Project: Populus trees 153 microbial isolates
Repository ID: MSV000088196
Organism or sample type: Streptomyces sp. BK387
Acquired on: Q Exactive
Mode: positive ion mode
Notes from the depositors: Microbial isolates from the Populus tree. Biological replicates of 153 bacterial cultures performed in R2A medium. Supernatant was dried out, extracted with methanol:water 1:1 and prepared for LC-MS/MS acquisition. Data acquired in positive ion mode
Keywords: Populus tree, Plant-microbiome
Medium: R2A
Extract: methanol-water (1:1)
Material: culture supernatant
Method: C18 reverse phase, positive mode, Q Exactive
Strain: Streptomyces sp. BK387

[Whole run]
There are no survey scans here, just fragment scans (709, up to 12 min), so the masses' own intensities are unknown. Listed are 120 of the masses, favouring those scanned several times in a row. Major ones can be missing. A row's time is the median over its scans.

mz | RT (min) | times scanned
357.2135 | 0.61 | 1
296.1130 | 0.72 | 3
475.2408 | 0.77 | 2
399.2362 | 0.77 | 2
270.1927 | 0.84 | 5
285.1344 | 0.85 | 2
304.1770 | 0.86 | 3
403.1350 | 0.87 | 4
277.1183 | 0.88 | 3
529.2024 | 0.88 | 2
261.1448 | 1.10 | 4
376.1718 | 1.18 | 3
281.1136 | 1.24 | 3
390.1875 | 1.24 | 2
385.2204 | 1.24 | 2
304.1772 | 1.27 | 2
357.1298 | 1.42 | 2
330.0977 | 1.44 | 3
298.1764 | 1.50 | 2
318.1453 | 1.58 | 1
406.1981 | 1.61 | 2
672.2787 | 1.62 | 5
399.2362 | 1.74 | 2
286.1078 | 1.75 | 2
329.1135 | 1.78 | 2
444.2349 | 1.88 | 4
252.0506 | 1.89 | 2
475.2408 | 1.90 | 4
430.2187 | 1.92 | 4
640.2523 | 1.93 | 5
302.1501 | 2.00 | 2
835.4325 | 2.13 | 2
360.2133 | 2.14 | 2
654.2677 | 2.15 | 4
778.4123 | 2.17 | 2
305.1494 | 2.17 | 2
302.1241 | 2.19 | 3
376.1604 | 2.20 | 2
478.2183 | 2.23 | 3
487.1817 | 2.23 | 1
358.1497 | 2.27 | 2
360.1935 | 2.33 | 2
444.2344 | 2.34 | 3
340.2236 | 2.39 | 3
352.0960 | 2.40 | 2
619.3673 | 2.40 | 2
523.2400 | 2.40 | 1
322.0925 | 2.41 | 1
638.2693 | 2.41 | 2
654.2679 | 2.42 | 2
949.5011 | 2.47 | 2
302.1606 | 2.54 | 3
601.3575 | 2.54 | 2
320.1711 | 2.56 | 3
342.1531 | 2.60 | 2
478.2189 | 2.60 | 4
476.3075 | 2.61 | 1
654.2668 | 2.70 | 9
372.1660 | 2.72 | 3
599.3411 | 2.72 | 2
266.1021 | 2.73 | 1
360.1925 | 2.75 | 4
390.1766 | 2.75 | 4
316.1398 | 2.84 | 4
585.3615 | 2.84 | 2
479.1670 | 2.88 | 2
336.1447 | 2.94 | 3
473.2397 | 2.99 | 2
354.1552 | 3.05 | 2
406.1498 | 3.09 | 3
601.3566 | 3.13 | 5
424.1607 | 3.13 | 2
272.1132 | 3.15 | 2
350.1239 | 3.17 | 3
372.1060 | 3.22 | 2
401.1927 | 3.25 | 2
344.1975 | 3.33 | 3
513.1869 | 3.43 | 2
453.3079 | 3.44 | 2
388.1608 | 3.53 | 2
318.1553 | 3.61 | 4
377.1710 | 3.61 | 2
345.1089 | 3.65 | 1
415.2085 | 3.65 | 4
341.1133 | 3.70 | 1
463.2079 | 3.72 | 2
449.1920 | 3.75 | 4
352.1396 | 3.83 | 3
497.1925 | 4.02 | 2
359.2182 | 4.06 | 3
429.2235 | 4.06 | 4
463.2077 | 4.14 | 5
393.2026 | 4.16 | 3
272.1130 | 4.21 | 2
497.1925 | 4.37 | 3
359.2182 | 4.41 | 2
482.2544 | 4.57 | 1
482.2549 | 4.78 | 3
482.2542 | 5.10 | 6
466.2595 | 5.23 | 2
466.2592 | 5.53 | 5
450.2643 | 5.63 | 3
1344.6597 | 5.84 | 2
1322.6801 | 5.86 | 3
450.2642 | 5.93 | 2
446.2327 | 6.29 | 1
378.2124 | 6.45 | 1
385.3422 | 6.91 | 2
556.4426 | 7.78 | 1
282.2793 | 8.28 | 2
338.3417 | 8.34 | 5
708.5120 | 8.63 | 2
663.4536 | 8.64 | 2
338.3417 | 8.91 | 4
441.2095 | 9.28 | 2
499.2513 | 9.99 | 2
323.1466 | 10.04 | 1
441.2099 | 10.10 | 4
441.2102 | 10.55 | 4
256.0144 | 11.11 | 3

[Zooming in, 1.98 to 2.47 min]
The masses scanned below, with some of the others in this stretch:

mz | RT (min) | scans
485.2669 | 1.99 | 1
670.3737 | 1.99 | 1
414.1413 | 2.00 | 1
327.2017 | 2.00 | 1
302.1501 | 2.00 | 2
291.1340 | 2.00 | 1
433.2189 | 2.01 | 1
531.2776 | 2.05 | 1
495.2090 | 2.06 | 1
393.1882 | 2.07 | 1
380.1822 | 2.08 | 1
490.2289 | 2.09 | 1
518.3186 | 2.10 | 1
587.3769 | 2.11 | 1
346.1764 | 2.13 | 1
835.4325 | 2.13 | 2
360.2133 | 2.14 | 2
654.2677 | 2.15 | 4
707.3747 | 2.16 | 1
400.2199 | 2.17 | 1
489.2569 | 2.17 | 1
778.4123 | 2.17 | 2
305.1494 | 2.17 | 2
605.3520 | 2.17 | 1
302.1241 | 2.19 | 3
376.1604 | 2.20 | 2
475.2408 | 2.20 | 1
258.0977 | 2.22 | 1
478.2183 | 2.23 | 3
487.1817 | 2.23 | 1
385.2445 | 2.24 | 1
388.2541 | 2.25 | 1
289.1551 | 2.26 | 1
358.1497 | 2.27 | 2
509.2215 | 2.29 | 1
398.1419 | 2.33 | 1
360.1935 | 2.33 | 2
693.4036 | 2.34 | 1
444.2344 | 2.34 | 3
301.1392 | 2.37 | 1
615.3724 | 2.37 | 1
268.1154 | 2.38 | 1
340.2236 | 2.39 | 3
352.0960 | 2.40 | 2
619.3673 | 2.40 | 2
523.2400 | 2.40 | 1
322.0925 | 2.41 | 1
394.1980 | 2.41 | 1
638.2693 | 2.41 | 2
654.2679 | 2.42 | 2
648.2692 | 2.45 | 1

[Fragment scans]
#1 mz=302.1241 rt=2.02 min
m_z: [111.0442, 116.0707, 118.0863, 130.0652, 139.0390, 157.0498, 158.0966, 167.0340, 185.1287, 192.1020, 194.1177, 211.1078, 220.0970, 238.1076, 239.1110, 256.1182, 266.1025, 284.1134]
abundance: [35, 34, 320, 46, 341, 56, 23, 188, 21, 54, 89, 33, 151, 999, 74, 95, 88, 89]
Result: Ion formula C13H20NO7+; adduct and structure open.
Fragment ions: 284.1134 C13H18NO6+ (H2O lost); 266.1025 C13H16NO5+ (2 H2O lost); 256.1182 C12H18NO5+ (CH2O2 lost); 238.1076 C12H16NO4+ (CH2O2 + H2O lost); 220.0970 C12H14NO3+; 194.1177 C11H16NO2+; 192.1020 C11H14NO2+; 167.0340 C8H7O4+; 157.0498 C7H9O4+; 139.0390 C7H7O3+; 130.0652 C9H8N+; 118.0863 C5H12NO2+

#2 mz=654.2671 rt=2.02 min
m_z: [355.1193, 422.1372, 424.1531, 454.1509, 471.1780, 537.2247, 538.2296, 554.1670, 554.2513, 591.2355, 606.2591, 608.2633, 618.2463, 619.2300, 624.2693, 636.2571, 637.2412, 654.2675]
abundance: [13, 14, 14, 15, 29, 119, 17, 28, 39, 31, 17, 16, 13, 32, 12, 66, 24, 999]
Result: Ranked ion formulas (unconfirmed): C33H40N3O11+, score 0.29; C34H44N3O6S2+, score 0.15. Losses from the precursor: NH3 to 637.2412, H2O to 636.2571, H2O + NH3 to 619.2300, CH2O2 to 608.2633.

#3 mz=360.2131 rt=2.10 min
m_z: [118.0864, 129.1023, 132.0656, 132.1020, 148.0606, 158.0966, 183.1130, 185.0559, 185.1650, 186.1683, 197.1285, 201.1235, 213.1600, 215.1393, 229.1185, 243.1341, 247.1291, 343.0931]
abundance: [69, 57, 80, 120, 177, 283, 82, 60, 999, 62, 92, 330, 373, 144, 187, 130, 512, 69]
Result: Tentatively Ile-Val-Glu, CCC(C)C(N)C(=O)NC(C(=O)NC(CCC(=O)O)C(=O)O)C(C)C or a related isomer (C16H29N3O6, [M+H]+).
Fragment ions: 247.1291 C10H19N2O5+; 243.1341 C11H19N2O4+; 229.1185 C10H17N2O4+; 215.1393 C10H19N2O3+; 213.1600 C11H21N2O2+; 201.1235 C9H17N2O3+; 197.1285 C10H17N2O2+; 185.1650 C10H21N2O+; 185.0559 C7H9N2O4+; 183.1130 C9H15N2O2+; 158.0966 C11H12N+; 148.0606 C5H10NO4+; 132.1020 C6H14NO2+; 132.0656 C5H10NO3+; 129.1023 C6H13N2O+; 118.0864 C5H12NO2+

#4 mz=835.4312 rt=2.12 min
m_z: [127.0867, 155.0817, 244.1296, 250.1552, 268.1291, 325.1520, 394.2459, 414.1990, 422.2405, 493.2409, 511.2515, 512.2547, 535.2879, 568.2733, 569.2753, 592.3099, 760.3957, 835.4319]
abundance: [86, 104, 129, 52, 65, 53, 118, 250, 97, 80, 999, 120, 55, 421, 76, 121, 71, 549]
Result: Tentative composition C37H59N10O12+.
Fragment ions: 835.4319 precursor; 568.2733 C24H38N7O9+; 268.1291 C12H18N3O4+; 250.1552 C13H20N3O2+; 244.1296 C10H18N3O4+; 155.0817 C7H11N2O2+; 127.0867 C6H11N2O+

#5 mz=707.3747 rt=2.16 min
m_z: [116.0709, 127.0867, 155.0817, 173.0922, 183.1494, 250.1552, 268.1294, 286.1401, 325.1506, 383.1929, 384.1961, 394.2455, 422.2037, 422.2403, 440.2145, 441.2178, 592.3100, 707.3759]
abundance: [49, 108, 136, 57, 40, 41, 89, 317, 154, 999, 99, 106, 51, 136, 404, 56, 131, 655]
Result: Likely formula C32H50N8O10 ([M+H]+, ion C32H51N8O10+).
Fragment ions: 707.3759 precursor; 440.2145 C19H30N5O7+; 286.1401 C12H20N3O5+; 268.1294 C12H18N3O4+; 250.1552 C13H20N3O2+; 183.1494 C10H19N2O+; 173.0922 C7H13N2O3+; 155.0817 C7H11N2O2+; 127.0867 C6H11N2O+; 116.0709 C5H10NO2+

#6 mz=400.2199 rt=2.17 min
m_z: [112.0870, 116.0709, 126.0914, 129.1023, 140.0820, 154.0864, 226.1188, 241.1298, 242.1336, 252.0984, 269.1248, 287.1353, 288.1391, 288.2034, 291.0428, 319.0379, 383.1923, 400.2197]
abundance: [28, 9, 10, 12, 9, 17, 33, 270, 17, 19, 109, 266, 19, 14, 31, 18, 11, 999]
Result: Tentative composition C17H30N5O6+. This ion alone may not settle the call.
Fragment ions: 400.2197 precursor; 288.2034 C12H26N5O3+; 287.1353 C11H19N4O5+; 269.1248 C11H17N4O4+; 252.0984 C11H14N3O4+; 241.1298 C10H17N4O3+; 226.1188 C10H16N3O3+; 154.0864 C8H12NO2+; 129.1023 C6H13N2O+; 112.0870 C5H10N3+

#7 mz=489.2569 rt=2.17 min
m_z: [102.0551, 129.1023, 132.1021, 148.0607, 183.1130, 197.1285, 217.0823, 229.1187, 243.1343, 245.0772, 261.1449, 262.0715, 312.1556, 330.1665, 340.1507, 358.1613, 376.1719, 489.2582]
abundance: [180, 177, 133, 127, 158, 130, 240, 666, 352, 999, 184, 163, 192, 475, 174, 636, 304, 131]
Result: Likely formula C21H36N4O9 ([M+H]+, ion C21H37N4O9+).
Fragment ions: 489.2582 precursor; 376.1719 C15H26N3O8+; 358.1613 C15H24N3O7+; 340.1507 C15H22N3O6+; 330.1665 C14H24N3O6+; 312.1556 C14H22N3O5+; 262.0715 C13H12NO5+; 261.1449 C11H21N2O5+; 245.0772 C9H13N2O6+; 243.1343 C11H19N2O4+; 229.1187 C10H17N2O4+; 217.0823 C8H13N2O5+; 197.1285 C10H17N2O2+; 183.1130 C9H15N2O2+; 148.0607 C5H10NO4+; 132.1021 C6H14NO2+; 129.1023 C6H13N2O+; 102.0551 C4H8NO2+

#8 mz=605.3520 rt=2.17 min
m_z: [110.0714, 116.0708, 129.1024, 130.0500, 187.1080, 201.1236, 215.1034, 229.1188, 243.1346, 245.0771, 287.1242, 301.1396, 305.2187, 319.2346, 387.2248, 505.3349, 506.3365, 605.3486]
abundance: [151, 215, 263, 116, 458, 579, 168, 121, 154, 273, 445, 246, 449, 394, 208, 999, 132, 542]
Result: Tentative composition C26H49N6O10+.
Candidates for C26H48N6O10 [M+H]+, with the chance of each: 0.18 NCCCCCN(O)C(=O)CCC(=O)NCCCCCN(O)C(=O)CCC(=O)NCCCCN(O)C(=O)CCC(=O)O; 0.17 NCCCCCN(O)C(=O)CCC(=O)NCCCCN(O)C(=O)CCC(=O)NCCCCCN(O)C(=O)CCC(=O)O; 0.04 NCCCCN(O)C(=O)CCC(=O)NCCCCCN(O)C(=O)CCC(=O)NCCCCCN(O)C(=O)CCC(=O)O; 0.61 not listed
Fragment ions: 605.3486 precursor; 505.3349 C22H45N6O7+; 387.2248 C17H31N4O6+; 319.2346 C14H31N4O4+; 305.2187 C13H29N4O4+; 301.1396 C13H21N2O6+; 245.0771 C9H13N2O6+; 201.1236 C9H17N2O3+; 187.1080 C8H15N2O3+; 130.0500 C5H8NO3+; 129.1024 C6H13N2O+; 116.0708 C5H10NO2+; 110.0714 C5H8N3+

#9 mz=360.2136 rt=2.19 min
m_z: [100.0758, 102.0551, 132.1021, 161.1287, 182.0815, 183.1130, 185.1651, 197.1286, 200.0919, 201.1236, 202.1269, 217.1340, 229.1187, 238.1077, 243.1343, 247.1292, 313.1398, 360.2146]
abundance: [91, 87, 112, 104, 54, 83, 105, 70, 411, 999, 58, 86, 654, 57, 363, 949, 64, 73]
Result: Likely formula C16H29N3O6 ([M+H]+, ion C16H30N3O6+).
Fragment ions: 360.2146 precursor; 247.1292 C10H19N2O5+; 243.1343 C11H19N2O4+; 229.1187 C10H17N2O4+; 217.1340 C13H17N2O+; 201.1236 C9H17N2O3+; 200.0919 C9H14NO4+; 197.1286 C10H17N2O2+; 185.1651 C10H21N2O+; 183.1130 C9H15N2O2+; 182.0815 C9H12NO3+; 161.1287 C7H17N2O2+; 132.1021 C6H14NO2+; 102.0551 C4H8NO2+; 100.0758 C5H10NO+

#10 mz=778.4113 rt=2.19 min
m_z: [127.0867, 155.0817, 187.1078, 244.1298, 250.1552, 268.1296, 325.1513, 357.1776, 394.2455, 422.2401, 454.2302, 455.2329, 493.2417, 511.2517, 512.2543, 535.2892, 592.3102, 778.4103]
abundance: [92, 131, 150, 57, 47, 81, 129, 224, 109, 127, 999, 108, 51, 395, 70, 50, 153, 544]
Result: Tentative composition C35H56N9O11+.
Candidates for C35H55N9O11 [M+H]+, with the chance of each: 0.11 CC(C)CC(NC(=O)C1CCCN1C(=O)CN)C(=O)NCC(=O)N1CCCC1C(=O)N1CC(O)CC1C(=O)NCC(=O)N1CCCC1C(=O)NC(C)C(=O)O (in silico); 0.89 not listed
Fragment ions: 778.4103 precursor; 511.2517 C22H35N6O8+; 268.1296 C12H18N3O4+; 250.1552 C13H20N3O2+; 187.1078 C8H15N2O3+; 155.0817 C7H11N2O2+; 127.0867 C6H11N2O+

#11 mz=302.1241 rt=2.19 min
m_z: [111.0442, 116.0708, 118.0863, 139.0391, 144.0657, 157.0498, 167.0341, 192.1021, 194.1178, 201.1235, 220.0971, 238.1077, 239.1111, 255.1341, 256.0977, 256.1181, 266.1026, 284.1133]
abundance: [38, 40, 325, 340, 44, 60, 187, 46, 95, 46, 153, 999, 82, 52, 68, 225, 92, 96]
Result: Likely formula C13H19NO7 ([M+H]+, ion C13H20NO7+). Likely class: Carboxylic acids and derivatives.
Fragment ions: 284.1133 C13H18NO6+ (H2O lost); 266.1026 C13H16NO5+ (2 H2O lost); 256.1181 C12H18NO5+ (CH2O2 lost); 238.1077 C12H16NO4+ (CH2O2 + H2O lost); 220.0971 C12H14NO3+; 194.1178 C11H16NO2+; 192.1021 C11H14NO2+; 167.0341 C8H7O4+; 157.0498 C7H9O4+; 144.0657 C6H10NO3+; 139.0391 C7H7O3+; 118.0863 C5H12NO2+

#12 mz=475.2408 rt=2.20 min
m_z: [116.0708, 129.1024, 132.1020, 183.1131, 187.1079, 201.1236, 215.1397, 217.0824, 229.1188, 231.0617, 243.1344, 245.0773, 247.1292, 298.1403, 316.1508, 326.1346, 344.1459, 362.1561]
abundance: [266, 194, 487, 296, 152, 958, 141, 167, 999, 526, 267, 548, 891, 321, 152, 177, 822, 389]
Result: Likely formula C20H34N4O9 ([M+H]+, ion C20H35N4O9+).
Fragment ions: 362.1561 C14H24N3O8+; 344.1459 C14H22N3O7+; 326.1346 C14H20N3O6+; 316.1508 C13H22N3O6+; 298.1403 C13H20N3O5+; 247.1292 C10H19N2O5+; 245.0773 C9H13N2O6+; 243.1344 C11H19N2O4+; 231.0617 C8H11N2O6+; 229.1188 C10H17N2O4+; 217.0824 C8H13N2O5+; 215.1397 C10H19N2O3+; 201.1236 C9H17N2O3+; 187.1079 C8H15N2O3+; 183.1131 C9H15N2O2+; 132.1020 C6H14NO2+; 129.1024 C6H13N2O+; 116.0708 C5H10NO2+

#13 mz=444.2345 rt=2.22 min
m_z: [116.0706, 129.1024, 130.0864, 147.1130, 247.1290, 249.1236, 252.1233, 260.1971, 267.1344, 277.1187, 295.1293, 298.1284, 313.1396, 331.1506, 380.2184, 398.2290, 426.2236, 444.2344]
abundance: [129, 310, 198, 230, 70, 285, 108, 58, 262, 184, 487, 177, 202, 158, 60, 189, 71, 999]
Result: Likely formula C20H33N3O8 ([M+H]+, ion C20H34N3O8+).
Fragment ions: 444.2344 precursor; 426.2236 C20H32N3O7+ (H2O lost); 398.2290 C19H32N3O6+ (CH2O2 lost); 380.2184 C19H30N3O5+ (CH2O2 + H2O lost); 331.1506 C14H23N2O7+; 313.1396 C14H21N2O6+; 298.1284 C14H20NO6+; 295.1293 C14H19N2O5+; 267.1344 C13H19N2O4+; 260.1971 C12H26N3O3+; 252.1233 C13H18NO4+; 249.1236 C13H17N2O3+; 247.1290 C10H19N2O5+; 147.1130 C6H15N2O2+; 130.0864 C6H12NO2+; 129.1024 C6H13N2O+; 116.0706 C5H10NO2+

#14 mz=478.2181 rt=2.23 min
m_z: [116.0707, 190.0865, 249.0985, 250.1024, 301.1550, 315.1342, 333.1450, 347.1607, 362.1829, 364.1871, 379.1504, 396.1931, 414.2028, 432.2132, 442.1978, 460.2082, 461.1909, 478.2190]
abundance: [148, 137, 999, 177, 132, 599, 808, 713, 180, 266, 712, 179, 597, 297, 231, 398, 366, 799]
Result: Likely formula C23H31N3O8 ([M+H]+, ion C23H32N3O8+).
Fragment ions: 478.2190 precursor; 461.1909 C23H29N2O8+ (NH3 lost); 460.2082 C23H30N3O7+ (H2O lost); 442.1978 C23H28N3O6+ (2 H2O lost); 432.2132 C22H30N3O6+ (CH2O2 lost); 414.2028 C22H28N3O5+ (CH2O2 + H2O lost); 396.1931 C22H26N3O4+; 379.1504 C18H23N2O7+ (C5H9NO lost); 364.1871 C18H26N3O5+; 362.1829 C19H26N2O5+•; 347.1607 C18H23N2O5+; 333.1450 C17H21N2O5+; 315.1342 C17H19N2O4+; 301.1550 C17H21N2O3+; 190.0865 C11H12NO2+; 116.0707 C5H10NO2+

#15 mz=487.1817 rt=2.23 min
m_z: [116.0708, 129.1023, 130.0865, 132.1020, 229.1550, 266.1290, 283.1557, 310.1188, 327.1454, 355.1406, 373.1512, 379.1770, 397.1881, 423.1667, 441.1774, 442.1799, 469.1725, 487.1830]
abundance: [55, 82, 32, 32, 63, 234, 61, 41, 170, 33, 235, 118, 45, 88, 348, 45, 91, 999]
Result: Likely formula C23H26N4O8 ([M+H]+, ion C23H27N4O8+). Likely class: Carboxylic acids and derivatives.
Fragment ions: 487.1830 precursor; 469.1725 C23H25N4O7+ (H2O lost); 441.1774 C22H25N4O6+ (CH2O2 lost); 423.1667 C22H23N4O5+ (CH2O2 + H2O lost); 397.1881 C21H25N4O4+ (C2H2O4 lost); 373.1512 C18H21N4O5+; 355.1406 C18H19N4O4+; 310.1188 C17H16N3O3+; 283.1557 C16H19N4O+; 266.1290 C16H16N3O+; 229.1550 C11H21N2O3+; 132.1020 C6H14NO2+; 130.0865 C6H12NO2+; 129.1023 C6H13N2O+; 116.0708 C5H10NO2+

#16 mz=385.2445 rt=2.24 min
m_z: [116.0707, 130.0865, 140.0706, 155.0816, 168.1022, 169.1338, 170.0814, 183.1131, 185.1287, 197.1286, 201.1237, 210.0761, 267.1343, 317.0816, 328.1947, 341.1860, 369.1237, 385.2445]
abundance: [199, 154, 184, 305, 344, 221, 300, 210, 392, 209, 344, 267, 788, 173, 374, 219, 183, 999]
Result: Tentative composition C18H33N4O5+.
Fragment ions: 385.2445 precursor; 267.1343 C13H19N2O4+; 210.0761 C10H12NO4+; 201.1237 C9H17N2O3+; 197.1286 C10H17N2O2+; 185.1287 C9H17N2O2+; 183.1131 C9H15N2O2+; 170.0814 C8H12NO3+; 169.1338 C9H17N2O+; 168.1022 C9H14NO2+; 155.0816 C7H11N2O2+; 140.0706 C7H10NO2+; 130.0865 C6H12NO2+; 116.0707 C5H10NO2+

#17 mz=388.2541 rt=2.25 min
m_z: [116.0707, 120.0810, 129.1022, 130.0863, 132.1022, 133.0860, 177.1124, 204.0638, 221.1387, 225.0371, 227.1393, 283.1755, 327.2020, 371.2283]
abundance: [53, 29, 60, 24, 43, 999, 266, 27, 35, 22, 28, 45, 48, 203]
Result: Likely Octaethylene glycol, OCCOCCOCCOCCOCCOCCOCCOCCO (C16H34O9, [M+NH4]+). Likely class: Organooxygen compounds.
Candidates for C16H34O9 [M+NH4]+, with the chance of each: 0.88 Octaethylene glycol, OCCOCCOCCOCCOCCOCCOCCOCCO; 0.12 not listed
Fragment ions: 371.2283 C16H35O9+ (NH3 lost); 327.2020 C14H31O8+ from *OCCOCCOCCOCCOCCOCCOCCO; 283.1755 C12H27O7+ from *OCCOCCOCCOCCOCCOCCO; 177.1124 C8H17O4+ from *CCOCCOCCOCCO; 133.0860 C6H13O3+ from *CCOCCOCCO

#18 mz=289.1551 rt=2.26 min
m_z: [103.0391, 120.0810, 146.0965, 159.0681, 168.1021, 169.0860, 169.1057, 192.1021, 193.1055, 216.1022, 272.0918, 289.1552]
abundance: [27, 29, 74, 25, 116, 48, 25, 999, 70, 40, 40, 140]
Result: Tentative composition C16H21N2O3+. A better scan would help confirm this.
Fragment ions: 289.1552 precursor; 216.1022 C13H14NO2+ (C3H7NO lost); 192.1021 C11H14NO2+ (C5H7NO lost); 169.0860 C9H13O3+; 168.1021 C9H14NO2+; 146.0965 C10H12N+

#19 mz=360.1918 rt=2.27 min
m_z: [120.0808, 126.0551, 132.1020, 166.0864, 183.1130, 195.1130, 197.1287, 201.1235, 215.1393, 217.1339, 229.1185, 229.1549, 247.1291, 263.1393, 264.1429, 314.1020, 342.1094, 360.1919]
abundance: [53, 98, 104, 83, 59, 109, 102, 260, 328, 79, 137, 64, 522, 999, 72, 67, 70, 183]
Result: Tentatively Pro-Pro-Phe, O=C(O)C(Cc1ccccc1)NC(=O)C1CCCN1C(=O)C1CCCN1 or a related isomer (C19H25N3O4, [M+H]+). Likely class: Polypeptides.
Fragment ions: 360.1919 precursor; 263.1393 C14H19N2O3+ (C5H7NO lost); 229.1549 C11H21N2O3+; 229.1185 C10H17N2O4+; 217.1339 C13H17N2O+; 215.1393 C10H19N2O3+; 201.1235 C9H17N2O3+; 197.1287 C10H17N2O2+; 195.1130 C10H15N2O2+; 183.1130 C9H15N2O2+; 166.0864 C9H12NO2+; 132.1020 C6H14NO2+; 126.0551 C6H8NO2+; 120.0808 C8H10N+

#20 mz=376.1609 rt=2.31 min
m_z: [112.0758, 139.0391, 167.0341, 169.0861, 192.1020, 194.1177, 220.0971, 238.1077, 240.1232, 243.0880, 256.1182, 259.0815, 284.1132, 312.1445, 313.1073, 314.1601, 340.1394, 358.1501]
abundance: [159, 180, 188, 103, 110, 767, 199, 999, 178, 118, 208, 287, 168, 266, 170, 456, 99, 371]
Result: Ion formula C16H26NO9+; adduct and structure open. Likely class: Carboxylic acids and derivatives.
Fragment ions: 358.1501 C16H24NO8+ (H2O lost); 340.1394 C16H22NO7+ (2 H2O lost); 314.1601 C15H24NO6+ (CH2O3 lost); 312.1445 C15H22NO6+ (CH2O2 + H2O lost); 284.1132 C13H18NO6+ (C3H8O3 lost); 259.0815 C11H15O7+; 256.1182 C12H18NO5+; 240.1232 C12H18NO4+; 238.1077 C12H16NO4+; 194.1177 C11H16NO2+; 192.1020 C11H14NO2+; 169.0861 C9H13O3+; 167.0341 C8H7O4+; 139.0391 C7H7O3+; 112.0758 C6H10NO+

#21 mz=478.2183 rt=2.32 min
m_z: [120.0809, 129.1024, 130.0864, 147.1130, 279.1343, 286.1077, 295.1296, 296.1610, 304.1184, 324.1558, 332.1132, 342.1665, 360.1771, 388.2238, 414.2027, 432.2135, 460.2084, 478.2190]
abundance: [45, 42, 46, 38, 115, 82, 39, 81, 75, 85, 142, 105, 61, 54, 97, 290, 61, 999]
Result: Likely formula C23H31N3O8 ([M+H]+, ion C23H32N3O8+).
Fragment ions: 478.2190 precursor; 460.2084 C23H30N3O7+ (H2O lost); 432.2135 C22H30N3O6+ (CH2O2 lost); 414.2027 C22H28N3O5+ (CH2O2 + H2O lost); 388.2238 C21H30N3O4+ (C2H2O4 lost); 360.1771 C15H26N3O7+; 342.1665 C15H24N3O6+; 332.1132 C17H18NO6+; 324.1558 C15H22N3O5+; 304.1184 C16H18NO5+; 296.1610 C14H22N3O4+; 295.1296 C14H19N2O5+; 286.1077 C16H16NO4+; 279.1343 C14H19N2O4+; 147.1130 C6H15N2O2+; 130.0864 C6H12NO2+; 129.1024 C6H13N2O+; 120.0809 C8H10N+

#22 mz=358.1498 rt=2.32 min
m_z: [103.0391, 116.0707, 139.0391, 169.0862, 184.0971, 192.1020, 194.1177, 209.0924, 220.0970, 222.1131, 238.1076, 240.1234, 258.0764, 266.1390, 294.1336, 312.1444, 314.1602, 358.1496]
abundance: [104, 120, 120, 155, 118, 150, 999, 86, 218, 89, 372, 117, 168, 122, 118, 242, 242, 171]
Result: Ion formula C16H24NO8+; adduct and structure open.
Fragment ions: 358.1496 precursor; 314.1602 C15H24NO6+ (CO2 lost); 312.1444 C15H22NO6+ (CH2O2 lost); 294.1336 C15H20NO5+ (CH2O2 + H2O lost); 266.1390 C14H20NO4+ (C2H4O4 lost); 258.0764 C14H12NO4+; 240.1234 C12H18NO4+; 238.1076 C12H16NO4+; 222.1131 C12H16NO3+; 220.0970 C12H14NO3+; 194.1177 C11H16NO2+; 192.1020 C11H14NO2+; 184.0971 C9H14NO3+; 169.0862 C9H13O3+; 139.0391 C7H7O3+; 116.0707 C5H10NO2+; 103.0391 C4H7O3+

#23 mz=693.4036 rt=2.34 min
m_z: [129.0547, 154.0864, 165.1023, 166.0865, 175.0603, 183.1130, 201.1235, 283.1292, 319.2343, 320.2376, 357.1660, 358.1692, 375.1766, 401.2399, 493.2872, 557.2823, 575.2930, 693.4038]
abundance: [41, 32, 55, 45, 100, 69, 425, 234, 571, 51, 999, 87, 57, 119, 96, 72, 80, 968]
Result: Likely formula C30H56N6O12 ([M+H]+, ion C30H57N6O12+). Likely class: Fatty Acyls.
Candidates for C30H56N6O12 [M+H]+, with the chance of each: 0.12 NCCCCCN(O)C(=O)CCC(=O)NCCCCCN(O)C(=O)CCC(=O)NCCCCCN(O)C(=O)CCC(=O)OCC(O)CO (in silico); 0.88 not listed
Fragment ions: 693.4038 precursor; 575.2930 C25H43N4O11+; 493.2872 C21H41N4O9+; 319.2343 C14H31N4O4+; 283.1292 C13H19N2O5+; 201.1235 C9H17N2O3+; 183.1130 C9H15N2O2+; 175.0603 C7H11O5+; 166.0865 C9H12NO2+; 165.1023 C9H13N2O+; 129.0547 C6H9O3+

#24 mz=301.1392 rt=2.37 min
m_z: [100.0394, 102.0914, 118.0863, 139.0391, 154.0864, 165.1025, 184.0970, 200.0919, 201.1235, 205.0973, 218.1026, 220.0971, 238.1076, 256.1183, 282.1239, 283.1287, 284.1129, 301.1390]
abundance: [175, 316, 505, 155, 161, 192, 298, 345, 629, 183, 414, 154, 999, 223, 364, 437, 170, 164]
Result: Ion formula C13H21N2O6+; adduct and structure open.
Fragment ions: 301.1390 precursor; 284.1129 C13H18NO6+ (NH3 lost); 283.1287 C13H19N2O5+ (H2O lost); 256.1183 C12H18NO5+ (CH3NO lost); 238.1076 C12H16NO4+ (CH5NO2 lost); 220.0971 C12H14NO3+; 218.1026 C9H16NO5+ (C4H5NO lost); 205.0973 C11H13N2O2+; 201.1235 C9H17N2O3+; 200.0919 C9H14NO4+; 184.0970 C9H14NO3+; 165.1025 C9H13N2O+; 154.0864 C8H12NO2+; 139.0391 C7H7O3+; 118.0863 C5H12NO2+; 102.0914 C5H12NO+; 100.0394 C4H6NO2+

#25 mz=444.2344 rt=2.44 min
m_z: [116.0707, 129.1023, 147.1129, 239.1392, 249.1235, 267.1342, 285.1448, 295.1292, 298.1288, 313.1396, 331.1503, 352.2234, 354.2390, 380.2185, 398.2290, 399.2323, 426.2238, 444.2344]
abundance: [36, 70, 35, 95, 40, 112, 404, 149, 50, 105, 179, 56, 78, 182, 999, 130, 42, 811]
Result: Likely formula C20H33N3O8 ([M+H]+, ion C20H34N3O8+).
Fragment ions: 444.2344 precursor; 426.2238 C20H32N3O7+ (H2O lost); 398.2290 C19H32N3O6+ (CH2O2 lost); 380.2185 C19H30N3O5+ (CH2O2 + H2O lost); 354.2390 C18H32N3O4+ (C2H2O4 lost); 352.2234 C18H30N3O4+ (C2H4O4 lost); 331.1503 C14H23N2O7+; 313.1396 C14H21N2O6+; 298.1288 C14H20NO6+; 295.1292 C14H19N2O5+; 285.1448 C13H21N2O5+; 267.1342 C13H19N2O4+; 239.1392 C12H19N2O3+; 129.1023 C6H13N2O+

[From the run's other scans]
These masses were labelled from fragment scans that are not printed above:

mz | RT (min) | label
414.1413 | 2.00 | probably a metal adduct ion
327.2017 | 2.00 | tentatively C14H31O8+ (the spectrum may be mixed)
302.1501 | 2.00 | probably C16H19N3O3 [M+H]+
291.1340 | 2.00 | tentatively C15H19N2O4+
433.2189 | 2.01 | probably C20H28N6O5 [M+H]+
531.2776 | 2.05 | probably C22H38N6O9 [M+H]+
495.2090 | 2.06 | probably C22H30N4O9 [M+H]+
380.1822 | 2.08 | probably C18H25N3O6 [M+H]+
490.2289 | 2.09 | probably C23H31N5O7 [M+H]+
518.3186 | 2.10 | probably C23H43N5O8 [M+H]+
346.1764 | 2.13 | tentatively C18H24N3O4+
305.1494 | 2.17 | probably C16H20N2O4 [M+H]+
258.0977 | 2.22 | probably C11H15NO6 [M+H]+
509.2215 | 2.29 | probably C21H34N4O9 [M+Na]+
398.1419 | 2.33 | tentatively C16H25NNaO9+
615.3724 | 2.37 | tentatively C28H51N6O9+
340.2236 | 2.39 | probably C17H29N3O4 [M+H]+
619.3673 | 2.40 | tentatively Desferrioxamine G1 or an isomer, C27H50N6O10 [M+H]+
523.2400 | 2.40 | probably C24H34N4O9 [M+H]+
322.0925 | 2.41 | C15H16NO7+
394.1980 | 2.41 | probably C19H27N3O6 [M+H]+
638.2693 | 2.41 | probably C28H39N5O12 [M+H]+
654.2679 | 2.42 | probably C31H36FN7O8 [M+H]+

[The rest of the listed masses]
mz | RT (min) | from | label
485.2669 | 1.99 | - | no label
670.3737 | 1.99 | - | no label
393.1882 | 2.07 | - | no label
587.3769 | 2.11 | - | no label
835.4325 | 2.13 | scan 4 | tentatively C37H59N10O12+
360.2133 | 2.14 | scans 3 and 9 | tentatively Ile-Val-Glu or an isomer, C16H29N3O6 [M+H]+
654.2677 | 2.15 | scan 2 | no label
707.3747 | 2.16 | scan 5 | probably C32H50N8O10 [M+H]+
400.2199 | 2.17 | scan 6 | tentatively C17H30N5O6+
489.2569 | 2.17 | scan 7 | probably C21H36N4O9 [M+H]+
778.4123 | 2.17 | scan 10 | tentatively C35H56N9O11+
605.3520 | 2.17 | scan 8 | tentatively C26H49N6O10+
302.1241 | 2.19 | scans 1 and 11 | probably C13H19NO7 [M+H]+
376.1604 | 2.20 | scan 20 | C16H26NO9+
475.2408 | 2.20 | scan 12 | probably C20H34N4O9 [M+H]+
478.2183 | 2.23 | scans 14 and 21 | probably C23H31N3O8 [M+H]+
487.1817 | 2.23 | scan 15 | probably C23H26N4O8 [M+H]+
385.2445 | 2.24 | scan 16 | tentatively C18H33N4O5+
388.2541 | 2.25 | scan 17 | likely Octaethylene glycol, C16H34O9 [M+NH4]+, usually a lab contaminant
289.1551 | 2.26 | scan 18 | tentatively C16H21N2O3+
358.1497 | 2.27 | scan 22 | C16H24NO8+
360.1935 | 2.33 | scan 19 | tentatively Pro-Pro-Phe or an isomer, C19H25N3O4 [M+H]+
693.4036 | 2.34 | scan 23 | probably C30H56N6O12 [M+H]+
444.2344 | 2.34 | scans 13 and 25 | probably C20H33N3O8 [M+H]+
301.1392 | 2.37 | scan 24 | C13H21N2O6+
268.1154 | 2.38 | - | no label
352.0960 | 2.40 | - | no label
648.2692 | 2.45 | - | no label